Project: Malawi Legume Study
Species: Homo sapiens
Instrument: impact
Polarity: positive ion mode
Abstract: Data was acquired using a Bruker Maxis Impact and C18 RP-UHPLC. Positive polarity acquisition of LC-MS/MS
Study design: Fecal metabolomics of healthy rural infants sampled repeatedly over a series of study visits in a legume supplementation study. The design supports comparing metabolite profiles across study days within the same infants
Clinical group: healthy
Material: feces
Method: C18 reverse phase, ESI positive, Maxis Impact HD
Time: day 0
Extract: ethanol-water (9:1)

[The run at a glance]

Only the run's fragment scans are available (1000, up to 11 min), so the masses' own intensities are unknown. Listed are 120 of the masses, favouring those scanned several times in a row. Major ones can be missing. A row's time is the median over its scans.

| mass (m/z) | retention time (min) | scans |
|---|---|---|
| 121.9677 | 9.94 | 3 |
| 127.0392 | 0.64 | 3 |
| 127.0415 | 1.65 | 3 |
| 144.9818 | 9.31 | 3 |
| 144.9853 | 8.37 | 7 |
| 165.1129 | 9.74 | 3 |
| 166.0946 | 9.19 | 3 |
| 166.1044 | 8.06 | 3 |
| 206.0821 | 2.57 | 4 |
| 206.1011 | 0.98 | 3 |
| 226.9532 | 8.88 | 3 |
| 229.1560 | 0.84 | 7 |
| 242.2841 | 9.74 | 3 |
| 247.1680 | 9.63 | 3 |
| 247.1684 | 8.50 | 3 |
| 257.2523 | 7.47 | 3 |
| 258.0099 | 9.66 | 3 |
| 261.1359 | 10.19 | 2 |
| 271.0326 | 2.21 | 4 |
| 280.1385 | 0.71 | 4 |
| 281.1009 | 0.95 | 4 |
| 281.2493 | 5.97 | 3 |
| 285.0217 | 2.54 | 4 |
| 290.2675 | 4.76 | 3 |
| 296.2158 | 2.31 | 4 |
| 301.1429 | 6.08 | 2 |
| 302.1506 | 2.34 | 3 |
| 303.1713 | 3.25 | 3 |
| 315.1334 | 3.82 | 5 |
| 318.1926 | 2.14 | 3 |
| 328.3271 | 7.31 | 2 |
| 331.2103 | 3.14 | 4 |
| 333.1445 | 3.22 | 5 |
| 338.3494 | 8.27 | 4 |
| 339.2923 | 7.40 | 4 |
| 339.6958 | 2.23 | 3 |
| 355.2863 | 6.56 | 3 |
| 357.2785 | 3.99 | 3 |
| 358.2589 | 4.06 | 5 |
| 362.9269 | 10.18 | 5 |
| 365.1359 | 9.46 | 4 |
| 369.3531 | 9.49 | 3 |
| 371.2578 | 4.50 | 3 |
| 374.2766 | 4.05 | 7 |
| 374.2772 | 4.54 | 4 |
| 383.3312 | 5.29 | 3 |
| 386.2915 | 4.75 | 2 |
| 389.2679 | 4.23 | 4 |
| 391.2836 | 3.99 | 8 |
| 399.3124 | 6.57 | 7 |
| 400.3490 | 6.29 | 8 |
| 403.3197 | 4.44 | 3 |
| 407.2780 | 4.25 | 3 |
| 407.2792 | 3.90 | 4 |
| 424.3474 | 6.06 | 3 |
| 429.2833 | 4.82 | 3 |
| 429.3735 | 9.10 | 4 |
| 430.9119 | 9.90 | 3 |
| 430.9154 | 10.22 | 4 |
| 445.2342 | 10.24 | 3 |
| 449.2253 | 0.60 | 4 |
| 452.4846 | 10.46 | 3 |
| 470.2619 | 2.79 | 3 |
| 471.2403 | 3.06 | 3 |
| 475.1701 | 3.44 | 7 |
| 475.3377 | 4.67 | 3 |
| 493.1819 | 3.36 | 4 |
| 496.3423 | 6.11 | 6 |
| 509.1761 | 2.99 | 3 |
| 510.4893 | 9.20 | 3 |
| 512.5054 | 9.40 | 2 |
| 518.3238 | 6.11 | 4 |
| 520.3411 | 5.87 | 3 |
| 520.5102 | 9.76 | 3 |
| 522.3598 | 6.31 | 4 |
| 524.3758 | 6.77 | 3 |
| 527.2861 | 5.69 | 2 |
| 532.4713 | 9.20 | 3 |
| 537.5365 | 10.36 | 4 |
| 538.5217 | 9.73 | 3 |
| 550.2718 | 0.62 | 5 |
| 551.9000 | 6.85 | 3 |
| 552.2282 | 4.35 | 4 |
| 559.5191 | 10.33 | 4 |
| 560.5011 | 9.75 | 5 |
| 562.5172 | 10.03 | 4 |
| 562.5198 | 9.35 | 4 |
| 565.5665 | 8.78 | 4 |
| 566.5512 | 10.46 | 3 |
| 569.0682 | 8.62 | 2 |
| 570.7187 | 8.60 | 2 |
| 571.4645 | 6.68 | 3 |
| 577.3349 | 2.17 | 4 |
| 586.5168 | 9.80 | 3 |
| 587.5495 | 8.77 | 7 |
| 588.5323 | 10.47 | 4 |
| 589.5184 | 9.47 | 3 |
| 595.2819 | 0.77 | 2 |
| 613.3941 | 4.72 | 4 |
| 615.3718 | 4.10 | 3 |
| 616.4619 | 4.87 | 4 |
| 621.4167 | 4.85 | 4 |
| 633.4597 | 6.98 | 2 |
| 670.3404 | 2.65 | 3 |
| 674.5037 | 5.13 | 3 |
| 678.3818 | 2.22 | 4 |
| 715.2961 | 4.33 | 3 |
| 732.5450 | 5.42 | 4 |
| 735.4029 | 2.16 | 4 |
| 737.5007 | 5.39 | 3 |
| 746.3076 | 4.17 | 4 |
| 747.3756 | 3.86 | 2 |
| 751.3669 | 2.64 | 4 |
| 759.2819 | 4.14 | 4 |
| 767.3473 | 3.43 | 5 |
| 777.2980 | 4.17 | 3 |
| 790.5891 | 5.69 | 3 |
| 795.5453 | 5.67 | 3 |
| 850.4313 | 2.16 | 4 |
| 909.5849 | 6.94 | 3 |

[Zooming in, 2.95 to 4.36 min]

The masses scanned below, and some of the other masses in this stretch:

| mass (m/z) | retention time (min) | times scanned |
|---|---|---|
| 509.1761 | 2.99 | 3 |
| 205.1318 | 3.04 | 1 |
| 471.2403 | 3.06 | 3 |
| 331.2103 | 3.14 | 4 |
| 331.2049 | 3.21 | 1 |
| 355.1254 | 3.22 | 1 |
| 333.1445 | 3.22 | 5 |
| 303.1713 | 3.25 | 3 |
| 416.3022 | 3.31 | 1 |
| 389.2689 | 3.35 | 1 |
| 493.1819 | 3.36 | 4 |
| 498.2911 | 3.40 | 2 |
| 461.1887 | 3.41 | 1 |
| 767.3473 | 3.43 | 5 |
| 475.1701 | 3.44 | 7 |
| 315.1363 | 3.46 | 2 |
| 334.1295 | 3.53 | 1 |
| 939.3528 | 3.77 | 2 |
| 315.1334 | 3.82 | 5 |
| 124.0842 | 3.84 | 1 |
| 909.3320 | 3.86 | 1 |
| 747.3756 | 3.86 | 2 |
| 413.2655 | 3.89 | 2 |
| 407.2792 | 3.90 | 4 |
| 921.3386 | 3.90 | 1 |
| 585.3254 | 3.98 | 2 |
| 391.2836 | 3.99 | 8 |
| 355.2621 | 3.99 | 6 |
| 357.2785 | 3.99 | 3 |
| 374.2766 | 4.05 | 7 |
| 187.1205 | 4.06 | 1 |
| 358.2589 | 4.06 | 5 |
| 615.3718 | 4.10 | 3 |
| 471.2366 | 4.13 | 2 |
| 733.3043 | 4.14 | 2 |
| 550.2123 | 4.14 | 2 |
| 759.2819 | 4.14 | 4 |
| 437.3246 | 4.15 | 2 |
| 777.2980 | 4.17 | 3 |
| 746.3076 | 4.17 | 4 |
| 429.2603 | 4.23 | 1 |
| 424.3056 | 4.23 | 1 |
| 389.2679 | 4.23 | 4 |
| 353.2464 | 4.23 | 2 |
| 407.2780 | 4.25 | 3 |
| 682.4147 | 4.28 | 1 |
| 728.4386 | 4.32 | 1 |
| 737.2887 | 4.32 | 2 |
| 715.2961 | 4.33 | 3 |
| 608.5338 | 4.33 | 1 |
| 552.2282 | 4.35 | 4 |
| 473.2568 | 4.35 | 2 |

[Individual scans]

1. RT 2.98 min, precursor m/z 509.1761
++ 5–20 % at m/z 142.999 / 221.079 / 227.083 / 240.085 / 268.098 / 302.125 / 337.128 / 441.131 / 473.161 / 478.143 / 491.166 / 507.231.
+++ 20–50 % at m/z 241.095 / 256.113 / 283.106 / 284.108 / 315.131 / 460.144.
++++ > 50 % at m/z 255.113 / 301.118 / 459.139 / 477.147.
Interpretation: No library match. Ranked ion formulas (unconfirmed): C23H29N2O11+ 0.37. Losses from the precursor: H2O to 491.166, CH4O to 477.147. Fragments with one fitting formula: 142.999 C5H3O5+.

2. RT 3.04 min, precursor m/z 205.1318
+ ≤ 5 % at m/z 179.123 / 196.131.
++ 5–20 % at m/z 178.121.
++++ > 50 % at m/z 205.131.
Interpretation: The ion is C10H18N2NaO+.
Peaks: m/z 205.131 C10H18N2NaO+ (precursor) | m/z 178.121 C9H17NNaO+ (loss of HCN)

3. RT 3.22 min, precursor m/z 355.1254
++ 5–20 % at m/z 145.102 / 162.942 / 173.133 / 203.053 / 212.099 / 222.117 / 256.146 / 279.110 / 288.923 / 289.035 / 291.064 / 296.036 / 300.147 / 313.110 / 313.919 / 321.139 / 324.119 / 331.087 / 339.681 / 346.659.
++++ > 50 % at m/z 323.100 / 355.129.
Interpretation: Likely formula C17H20N2O5 ([M+Na]+, ion C17H20N2NaO5+). This ion alone may not settle the call.
Peaks: m/z 355.129 C17H20N2NaO5+ (precursor) | m/z 323.100 C16H16N2NaO4+ (loss of CH4O) | m/z 279.110 C15H16N2NaO2+ (loss of C2H4O3) | m/z 173.133 C13H17+ (loss of C4H3N2NaO5) | m/z 145.102 C11H13+

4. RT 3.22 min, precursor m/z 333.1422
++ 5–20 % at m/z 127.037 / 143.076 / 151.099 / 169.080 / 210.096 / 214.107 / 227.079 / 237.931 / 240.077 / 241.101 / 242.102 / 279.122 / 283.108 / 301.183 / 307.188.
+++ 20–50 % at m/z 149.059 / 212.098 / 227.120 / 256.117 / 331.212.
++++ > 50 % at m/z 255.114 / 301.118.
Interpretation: Elutes with scan 3, and together they fit one molecule, C17H20N2O5, as [M+Na]+ there and [M+H]+ here. The ion is then C17H21N2O5+.
Peaks: m/z 301.118 C16H17N2O4+ (loss of CH4O) | m/z 283.108 C16H15N2O3+ | m/z 279.122 C15H19O5+ (loss of C2H2N2) | m/z 255.114 C15H15N2O2+ (loss of C2H6O3) | m/z 242.102 C11H16NO5+ (loss of C6H5N) | m/z 227.120 C14H15N2O+ (loss of C3H6O4) | m/z 214.107 C10H16NO4+ (loss of C7H5NO) | m/z 149.059 C9H9O2+ (loss of C8H12N2O3)

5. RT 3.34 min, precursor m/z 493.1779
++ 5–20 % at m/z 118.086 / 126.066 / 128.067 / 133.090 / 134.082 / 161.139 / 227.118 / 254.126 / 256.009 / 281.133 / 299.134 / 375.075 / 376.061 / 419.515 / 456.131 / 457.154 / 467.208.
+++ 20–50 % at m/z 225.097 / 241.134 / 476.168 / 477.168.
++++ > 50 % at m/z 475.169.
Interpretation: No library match. Ranked ion formulas (unconfirmed): C22H26FN4O8+ 0.16. Losses from the precursor: H2O to 475.169. Fragments with one fitting formula: 161.139 C6H17N4O+, 134.082 C5H12NO3+, 118.086 C5H12NO2+.

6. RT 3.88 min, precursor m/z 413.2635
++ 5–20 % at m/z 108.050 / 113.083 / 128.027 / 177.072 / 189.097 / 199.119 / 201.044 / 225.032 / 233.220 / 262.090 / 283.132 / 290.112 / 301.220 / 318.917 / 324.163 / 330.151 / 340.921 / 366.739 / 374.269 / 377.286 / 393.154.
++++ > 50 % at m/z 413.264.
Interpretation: Ion formula probably C24H38NaO4+. This ion alone may not settle the call.

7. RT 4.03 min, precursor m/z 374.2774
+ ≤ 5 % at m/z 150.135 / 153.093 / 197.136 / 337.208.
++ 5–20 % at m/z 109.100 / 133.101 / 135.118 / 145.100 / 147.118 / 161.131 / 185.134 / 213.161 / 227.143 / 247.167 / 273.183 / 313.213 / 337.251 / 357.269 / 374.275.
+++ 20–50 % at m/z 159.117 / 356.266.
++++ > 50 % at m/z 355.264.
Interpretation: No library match. Ranked ion formulas (unconfirmed): C22H36N3O2+ 0.16. Fragments with one fitting formula: 135.118 C10H15+.

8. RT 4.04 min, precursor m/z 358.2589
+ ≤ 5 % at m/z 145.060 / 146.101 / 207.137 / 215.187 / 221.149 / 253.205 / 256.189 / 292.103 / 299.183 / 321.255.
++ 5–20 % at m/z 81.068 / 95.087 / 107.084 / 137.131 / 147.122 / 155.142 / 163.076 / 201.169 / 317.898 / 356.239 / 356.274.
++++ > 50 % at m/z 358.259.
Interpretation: Ion formula probably C19H36NO5+. A better scan would help confirm this.

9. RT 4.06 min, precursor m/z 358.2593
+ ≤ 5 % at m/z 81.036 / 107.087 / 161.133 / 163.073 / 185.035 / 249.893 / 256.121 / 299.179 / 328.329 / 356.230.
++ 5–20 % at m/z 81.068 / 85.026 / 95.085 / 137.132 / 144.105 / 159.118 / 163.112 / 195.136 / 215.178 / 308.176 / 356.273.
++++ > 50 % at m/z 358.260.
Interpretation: Ion formula probably C19H36NO5+. A better scan would help confirm this.

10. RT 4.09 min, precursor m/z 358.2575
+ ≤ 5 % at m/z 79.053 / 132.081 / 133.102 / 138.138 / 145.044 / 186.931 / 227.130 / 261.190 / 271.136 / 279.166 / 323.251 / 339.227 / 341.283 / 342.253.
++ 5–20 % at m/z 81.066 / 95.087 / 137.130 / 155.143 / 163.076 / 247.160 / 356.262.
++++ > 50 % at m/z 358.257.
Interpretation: Ion formula probably C19H36NO5+. A better scan would help confirm this.

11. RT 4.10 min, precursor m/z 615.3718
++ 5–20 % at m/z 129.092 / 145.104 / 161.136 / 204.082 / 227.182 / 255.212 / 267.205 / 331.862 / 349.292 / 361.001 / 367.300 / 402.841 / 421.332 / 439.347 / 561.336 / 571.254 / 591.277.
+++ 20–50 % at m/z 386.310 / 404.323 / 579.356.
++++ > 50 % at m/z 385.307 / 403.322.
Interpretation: The ion is C32H55O11+. A better scan would help confirm this.

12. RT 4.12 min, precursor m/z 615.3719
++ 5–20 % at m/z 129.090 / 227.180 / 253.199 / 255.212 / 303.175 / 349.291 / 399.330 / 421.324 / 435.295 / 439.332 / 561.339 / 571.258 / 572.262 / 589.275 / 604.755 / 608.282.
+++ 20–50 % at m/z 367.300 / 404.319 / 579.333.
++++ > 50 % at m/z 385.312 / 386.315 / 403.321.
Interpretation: The ion is C32H55O11+. A better scan would help confirm this.
Peaks: m/z 439.332 C22H47O8+ (loss of C10H8O3) | m/z 403.321 C26H43O3+ | m/z 399.330 C27H43O2+ | m/z 385.312 C26H41O2+ | m/z 303.175 C22H23O+ | m/z 255.212 C19H27+ | m/z 227.180 C17H23+ | m/z 129.090 C7H13O2+

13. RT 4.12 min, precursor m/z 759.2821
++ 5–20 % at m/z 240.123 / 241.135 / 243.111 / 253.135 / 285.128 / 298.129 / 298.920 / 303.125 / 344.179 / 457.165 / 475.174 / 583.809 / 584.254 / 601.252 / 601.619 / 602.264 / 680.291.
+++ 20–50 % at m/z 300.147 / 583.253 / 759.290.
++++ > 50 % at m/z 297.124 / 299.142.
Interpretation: Ion formula probably C39H43N4O12+. A better scan would help confirm this.
Peaks: m/z 759.290 C39H43N4O12+ (precursor) | m/z 344.179 C22H22N3O+ | m/z 297.124 C17H17N2O3+ | m/z 253.135 C16H17N2O+ | m/z 241.135 C15H17N2O+ | m/z 240.123 C12H18NO4+

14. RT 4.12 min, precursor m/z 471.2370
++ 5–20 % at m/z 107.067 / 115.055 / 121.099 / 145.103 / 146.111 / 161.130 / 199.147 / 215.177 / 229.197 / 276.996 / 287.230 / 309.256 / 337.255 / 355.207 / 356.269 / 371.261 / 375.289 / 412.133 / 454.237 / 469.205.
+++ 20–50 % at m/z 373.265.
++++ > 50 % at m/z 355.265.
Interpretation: Ion formula probably C24H39O7S+. A better scan would help confirm this.
Peaks: m/z 375.289 C24H39O3+ (loss of O4S) | m/z 355.265 C21H39O2S+ (loss of C3O5) | m/z 355.207 C23H31OS+ | m/z 337.255 C21H37OS+ (loss of C3H2O6) | m/z 309.256 C23H33+ | m/z 145.103 C11H13+ | m/z 115.055 C9H7+

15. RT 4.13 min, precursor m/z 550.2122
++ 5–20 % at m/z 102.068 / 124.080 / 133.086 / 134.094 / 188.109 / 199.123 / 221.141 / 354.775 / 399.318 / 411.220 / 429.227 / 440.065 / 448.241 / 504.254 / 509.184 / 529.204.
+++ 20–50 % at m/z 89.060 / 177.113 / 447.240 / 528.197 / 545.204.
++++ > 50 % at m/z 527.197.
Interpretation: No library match. Formula: undetermined. Fragments with one fitting formula: 89.060 C4H9O2+. Often a marker: 89.060 (polyethylene glycol unit); isomers are possible.

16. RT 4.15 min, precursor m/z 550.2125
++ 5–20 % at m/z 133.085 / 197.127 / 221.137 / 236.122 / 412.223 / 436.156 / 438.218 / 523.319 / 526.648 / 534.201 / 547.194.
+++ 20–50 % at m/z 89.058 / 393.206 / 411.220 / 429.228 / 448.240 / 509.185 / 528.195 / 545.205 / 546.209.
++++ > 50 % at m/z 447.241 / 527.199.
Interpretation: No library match. Formula: undetermined.

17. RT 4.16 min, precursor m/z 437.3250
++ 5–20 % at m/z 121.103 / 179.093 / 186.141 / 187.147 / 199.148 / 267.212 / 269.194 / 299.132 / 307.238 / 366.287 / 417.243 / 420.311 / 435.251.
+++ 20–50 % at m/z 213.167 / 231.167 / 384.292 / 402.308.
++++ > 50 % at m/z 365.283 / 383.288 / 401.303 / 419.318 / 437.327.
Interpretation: The ion is C26H45O5+. A better scan would help confirm this.
Chance of each structure for C26H44O5 [M+H]+: CCOC(=O)CCC(C)C1CCC2C3C(O)C(O)C4CC(O)CCC4(C)C3CCC12C: 0.07 | CC(CCCCC(=O)O)C1CCC2C3C(O)C(O)C4CC(O)CCC4(C)C3CCC12C: 0.06 | CCC1C(O)C2C3CCC(C(C)CCC(=O)O)C3(C)CC(O)C2C2(C)CCC(O)CC12: 0.05 | CCC1C(O)C2C(CC(O)C3(C)C(CCC(C)C(=O)O)CCC23)C2(C)CCC(O)CC12: 0.03 | CCC1C(O)C2C(CC(O)C3(C)C(C(C)CCC(=O)O)CCC23)C2(C)CCC(O)CC12: 0.03 | other: 0.76
Peaks: m/z 437.327 C26H45O5+ (precursor) | m/z 419.318 C26H43O4+ (loss of H2O) | m/z 401.303 C26H41O3+ (loss of 2 H2O) | m/z 365.283 C26H37O+ | m/z 199.148 C15H19+ | m/z 179.093 C7H15O5+ | m/z 121.103 C9H13+

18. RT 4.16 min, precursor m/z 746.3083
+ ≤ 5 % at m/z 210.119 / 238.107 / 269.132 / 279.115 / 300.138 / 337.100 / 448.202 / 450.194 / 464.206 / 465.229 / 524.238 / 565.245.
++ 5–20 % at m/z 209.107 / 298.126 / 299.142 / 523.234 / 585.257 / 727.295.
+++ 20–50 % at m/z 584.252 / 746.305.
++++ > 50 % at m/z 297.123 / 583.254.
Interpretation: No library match. Ranked ion formulas (unconfirmed): C43H44N3O9+ 0.09. Losses from the precursor: C6H10O5 to 584.252.

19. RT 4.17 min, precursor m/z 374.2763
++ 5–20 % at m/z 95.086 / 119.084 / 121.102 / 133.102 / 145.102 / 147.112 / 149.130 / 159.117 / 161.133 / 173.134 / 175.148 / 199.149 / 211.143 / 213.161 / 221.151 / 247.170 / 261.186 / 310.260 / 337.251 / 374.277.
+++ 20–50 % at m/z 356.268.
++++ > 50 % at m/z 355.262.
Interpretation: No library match. Formula: undetermined. Fragments with one fitting formula: 145.102 C11H13+, 133.102 C10H13+, 121.102 C9H13+, 95.086 C7H11+.

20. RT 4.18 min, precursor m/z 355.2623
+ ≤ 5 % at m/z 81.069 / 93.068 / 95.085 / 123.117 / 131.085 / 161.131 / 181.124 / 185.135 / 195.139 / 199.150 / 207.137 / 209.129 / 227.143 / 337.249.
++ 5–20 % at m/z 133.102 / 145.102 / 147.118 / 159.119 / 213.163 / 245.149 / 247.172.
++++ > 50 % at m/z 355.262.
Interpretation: Ion formula probably C24H35O2+. May be an in-source fragment.
Peaks: m/z 355.262 C24H35O2+ (precursor) | m/z 247.172 C16H23O2+ (loss of C8H12) | m/z 227.143 C16H19O+ (loss of C8H16O) | m/z 213.163 C16H21+ (loss of C8H14O2) | m/z 207.137 C13H19O2+ (loss of C11H16) | m/z 199.150 C15H19+ (loss of C9H16O2) | m/z 195.139 C12H19O2+ (loss of C12H16) | m/z 181.124 C11H17O2+ (loss of C13H18) | m/z 159.119 C12H15+ (loss of C12H20O2) | m/z 147.118 C11H15+ | m/z 145.102 C11H13+ | m/z 133.102 C10H13+ | m/z 131.085 C10H11+ | m/z 123.117 C9H15+ | m/z 95.085 C7H11+ | m/z 81.069 C6H9+

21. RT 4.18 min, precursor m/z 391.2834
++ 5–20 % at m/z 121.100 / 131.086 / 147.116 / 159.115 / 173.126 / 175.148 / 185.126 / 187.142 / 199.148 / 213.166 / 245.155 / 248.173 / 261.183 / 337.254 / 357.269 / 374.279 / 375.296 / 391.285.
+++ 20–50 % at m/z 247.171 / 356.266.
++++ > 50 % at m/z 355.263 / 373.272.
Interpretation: [M+H-H2O]+ of C24H40O5; probably cholic acid, CC(CCC(=O)O)C1CCC2C3C(O)CC4CC(O)CCC4(C)C3CC(O)C12C or a near isomer. Class: Steroids and steroid derivatives.
Chance of each structure: cholic acid, CC(CCC(=O)O)C1CCC2C3C(O)CC4CC(O)CCC4(C)C3CC(O)C12C as [M+H-H2O]+: 0.35 | CC(CCC(=O)O)C1CCC2C3CCC4CC(O)CCC4(C)C34OC4CC12C as [M+H]+: 0.04 | 3beta-Hydroxy-11-oxo-5beta-cholan-24-oic Acid, CC(CCC(=O)O)C1CCC2C3CCC4CC(O)CCC4(C)C3C(=O)CC12C as [M+H]+: 0.04 | CC(CCC(=O)O)C1CCC2C3C(O)CC4CC(O)CCC4(C)C3C(O)CC12C as [M+H-H2O]+: 0.04 | 3alpha,12alpha,15alpha-Trihydroxy-5beta-cholan-24-oic Acid, CC(CCC(=O)O)C1CC(O)C2C3CCC4CC(O)CCC4(C)C3CC(O)C12C as [M+H-H2O]+: 0.04 | other: 0.49
Peaks: m/z 391.285 C24H39O4+ (precursor) | m/z 373.272 C24H37O3+ (loss of H2O) | m/z 355.263 C24H35O2+ (loss of 2 H2O) | m/z 337.254 C24H33O+ (loss of 3 H2O) | m/z 247.171 C16H23O2+ (loss of C8H16O2) | m/z 245.155 C16H21O2+ (loss of C8H18O2) | m/z 213.166 C16H21+ (loss of C8H18O4) | m/z 199.148 C15H19+ (loss of C9H20O4) | m/z 175.148 C13H19+ | m/z 147.116 C11H15+ | m/z 131.086 C10H11+

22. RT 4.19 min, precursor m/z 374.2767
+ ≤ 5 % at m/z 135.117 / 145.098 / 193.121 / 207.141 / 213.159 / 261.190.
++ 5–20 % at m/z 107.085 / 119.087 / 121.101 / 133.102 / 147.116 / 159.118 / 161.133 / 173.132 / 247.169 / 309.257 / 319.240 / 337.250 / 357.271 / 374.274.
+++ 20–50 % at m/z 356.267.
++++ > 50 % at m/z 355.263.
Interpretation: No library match. Formula: undetermined. Fragments with one fitting formula: 159.118 C12H15+, 133.102 C10H13+.

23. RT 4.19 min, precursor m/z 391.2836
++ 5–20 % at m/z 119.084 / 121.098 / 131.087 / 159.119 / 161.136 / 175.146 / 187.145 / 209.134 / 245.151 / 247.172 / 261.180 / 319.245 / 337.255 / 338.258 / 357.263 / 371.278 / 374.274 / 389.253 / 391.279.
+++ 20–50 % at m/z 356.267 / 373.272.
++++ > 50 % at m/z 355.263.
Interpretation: The ion is C24H39O4+. Class: Steroids and steroid derivatives. A better scan would help confirm this.
Chance of each structure: 3a,7k-chenodeoxy-cholic-acid, CC(CCC(=O)O)C1CCC2C3C(=O)CC4CC(O)CCC4(C)C3CCC12C as [M+H]+: 0.13 | CC(CCC(=O)O)C1CCC2C3CC(=O)C4CC(O)CCC4(C)C3CCC12C as [M+H]+: 0.04 | Muricholic acid, CC(CCC(=O)O)C1CCC2C3C(O)C(O)C4CC(O)CCC4(C)C3CCC12C as [M+H-H2O]+: 0.04 | 3beta-Hydroxy-11-oxo-5beta-cholan-24-oic Acid, CC(CCC(=O)O)C1CCC2C3CCC4CC(O)CCC4(C)C3C(=O)CC12C as [M+H]+: 0.04 | other: 0.75
Peaks: m/z 373.272 C24H37O3+ (loss of H2O) | m/z 355.263 C24H35O2+ (loss of 2 H2O) | m/z 337.255 C24H33O+ (loss of 3 H2O) | m/z 319.245 C24H31+ | m/z 247.172 C16H23O2+ (loss of C8H16O2) | m/z 209.134 C16H17+ | m/z 131.087 C10H11+

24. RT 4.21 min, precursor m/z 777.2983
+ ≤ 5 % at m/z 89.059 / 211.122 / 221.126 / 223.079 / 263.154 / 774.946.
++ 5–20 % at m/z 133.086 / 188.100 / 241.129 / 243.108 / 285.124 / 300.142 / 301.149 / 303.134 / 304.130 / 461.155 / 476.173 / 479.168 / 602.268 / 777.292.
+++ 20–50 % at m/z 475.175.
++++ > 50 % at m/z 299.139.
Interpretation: Likely formula C39H44N4O13 ([M+H]+, ion C39H45N4O13+).
Peaks: m/z 777.292 C39H45N4O13+ (precursor) | m/z 304.130 C15H18N3O4+ | m/z 303.134 C16H19N2O4+ | m/z 285.124 C16H17N2O3+ | m/z 221.126 C7H17N4O4+ | m/z 211.122 C14H15N2+ | m/z 133.086 C6H13O3+

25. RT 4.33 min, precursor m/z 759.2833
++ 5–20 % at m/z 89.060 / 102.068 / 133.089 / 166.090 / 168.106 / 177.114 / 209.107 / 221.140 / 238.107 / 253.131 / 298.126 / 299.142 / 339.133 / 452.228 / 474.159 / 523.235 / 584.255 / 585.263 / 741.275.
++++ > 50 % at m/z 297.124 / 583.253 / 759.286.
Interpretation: Likely formula C39H42N4O12 ([M+H]+, ion C39H43N4O12+). A better scan would help confirm this.
Peaks: m/z 759.286 C39H43N4O12+ (precursor) | m/z 741.275 C39H41N4O11+ (loss of H2O) | m/z 297.124 C17H17N2O3+ | m/z 209.107 C14H13N2+ | m/z 102.068 C3H8N3O+ | m/z 89.060 C4H9O2+

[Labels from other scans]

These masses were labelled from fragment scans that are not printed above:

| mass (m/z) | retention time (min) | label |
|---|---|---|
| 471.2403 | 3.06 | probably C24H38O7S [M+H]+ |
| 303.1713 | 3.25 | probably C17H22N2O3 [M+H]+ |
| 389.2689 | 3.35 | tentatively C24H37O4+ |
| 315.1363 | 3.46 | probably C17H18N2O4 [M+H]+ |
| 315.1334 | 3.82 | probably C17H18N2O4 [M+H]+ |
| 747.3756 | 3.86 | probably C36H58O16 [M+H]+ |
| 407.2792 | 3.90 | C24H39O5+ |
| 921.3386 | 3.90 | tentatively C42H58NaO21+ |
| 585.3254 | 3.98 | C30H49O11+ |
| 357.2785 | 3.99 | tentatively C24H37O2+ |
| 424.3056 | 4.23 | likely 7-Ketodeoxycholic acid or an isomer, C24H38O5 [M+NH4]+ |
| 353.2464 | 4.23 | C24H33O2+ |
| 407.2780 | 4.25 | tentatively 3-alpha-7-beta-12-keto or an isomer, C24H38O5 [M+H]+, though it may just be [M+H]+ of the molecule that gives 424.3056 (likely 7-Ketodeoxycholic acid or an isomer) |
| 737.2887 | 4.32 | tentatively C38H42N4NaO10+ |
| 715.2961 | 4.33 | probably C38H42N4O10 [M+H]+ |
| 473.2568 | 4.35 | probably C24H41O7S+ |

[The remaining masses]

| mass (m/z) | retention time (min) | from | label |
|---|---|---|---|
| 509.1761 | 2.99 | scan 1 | no label |
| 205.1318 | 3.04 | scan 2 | C10H18N2NaO+ |
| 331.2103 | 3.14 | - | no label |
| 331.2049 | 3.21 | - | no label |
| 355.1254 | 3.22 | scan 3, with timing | probably [M+Na]+ of the molecule that gives 333.1445 (C17H20N2O5) |
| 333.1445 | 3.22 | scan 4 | probably C17H20N2O5 [M+H]+ |
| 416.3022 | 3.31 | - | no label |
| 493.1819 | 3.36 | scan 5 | no label |
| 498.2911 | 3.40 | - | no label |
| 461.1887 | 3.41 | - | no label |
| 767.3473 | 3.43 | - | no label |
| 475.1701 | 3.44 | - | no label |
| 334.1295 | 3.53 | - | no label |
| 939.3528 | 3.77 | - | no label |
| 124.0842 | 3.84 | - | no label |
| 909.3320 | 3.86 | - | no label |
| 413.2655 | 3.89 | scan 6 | tentatively C24H38NaO4+ |
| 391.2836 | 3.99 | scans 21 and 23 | likely cholic acid or an isomer, C24H40O5 [M+H-H2O]+ |
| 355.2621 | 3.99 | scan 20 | tentatively C24H35O2+ |
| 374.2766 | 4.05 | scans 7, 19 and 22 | no label |
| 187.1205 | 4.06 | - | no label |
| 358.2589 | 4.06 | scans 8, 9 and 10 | tentatively C19H36NO5+ |
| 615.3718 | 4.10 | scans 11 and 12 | probably C32H55O11+ |
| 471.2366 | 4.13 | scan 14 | tentatively C24H39O7S+ |
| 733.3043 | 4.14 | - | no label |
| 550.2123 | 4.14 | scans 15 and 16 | no label |
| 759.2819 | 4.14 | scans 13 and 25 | probably C39H42N4O12 [M+H]+ |
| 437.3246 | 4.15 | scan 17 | probably C26H45O5+ |
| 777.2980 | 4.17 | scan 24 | probably C39H44N4O13 [M+H]+ |
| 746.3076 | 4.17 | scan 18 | no label |
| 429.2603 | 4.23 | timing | probably [M+Na]+ of the molecule that gives 424.3056 (likely 7-Ketodeoxycholic acid or an isomer) |
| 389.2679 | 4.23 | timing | probably [M+H-H2O]+ of the molecule that gives 424.3056 (likely 7-Ketodeoxycholic acid or an isomer) |
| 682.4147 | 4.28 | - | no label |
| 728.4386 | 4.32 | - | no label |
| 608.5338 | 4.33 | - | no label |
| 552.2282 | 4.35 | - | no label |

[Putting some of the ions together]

- At 3.22 min, 2 masses probably come from one molecule, C17H20N2O5: 333.1445 [M+H]+ and 355.1254 [M+Na]+.
- At 4.23 min, 3 masses probably come from one molecule, likely 7-Ketodeoxycholic acid or an isomer (C24H38O5): 424.3056 [M+NH4]+, 429.2603 [M+Na]+ and 389.2679 [M+H-H2O]+.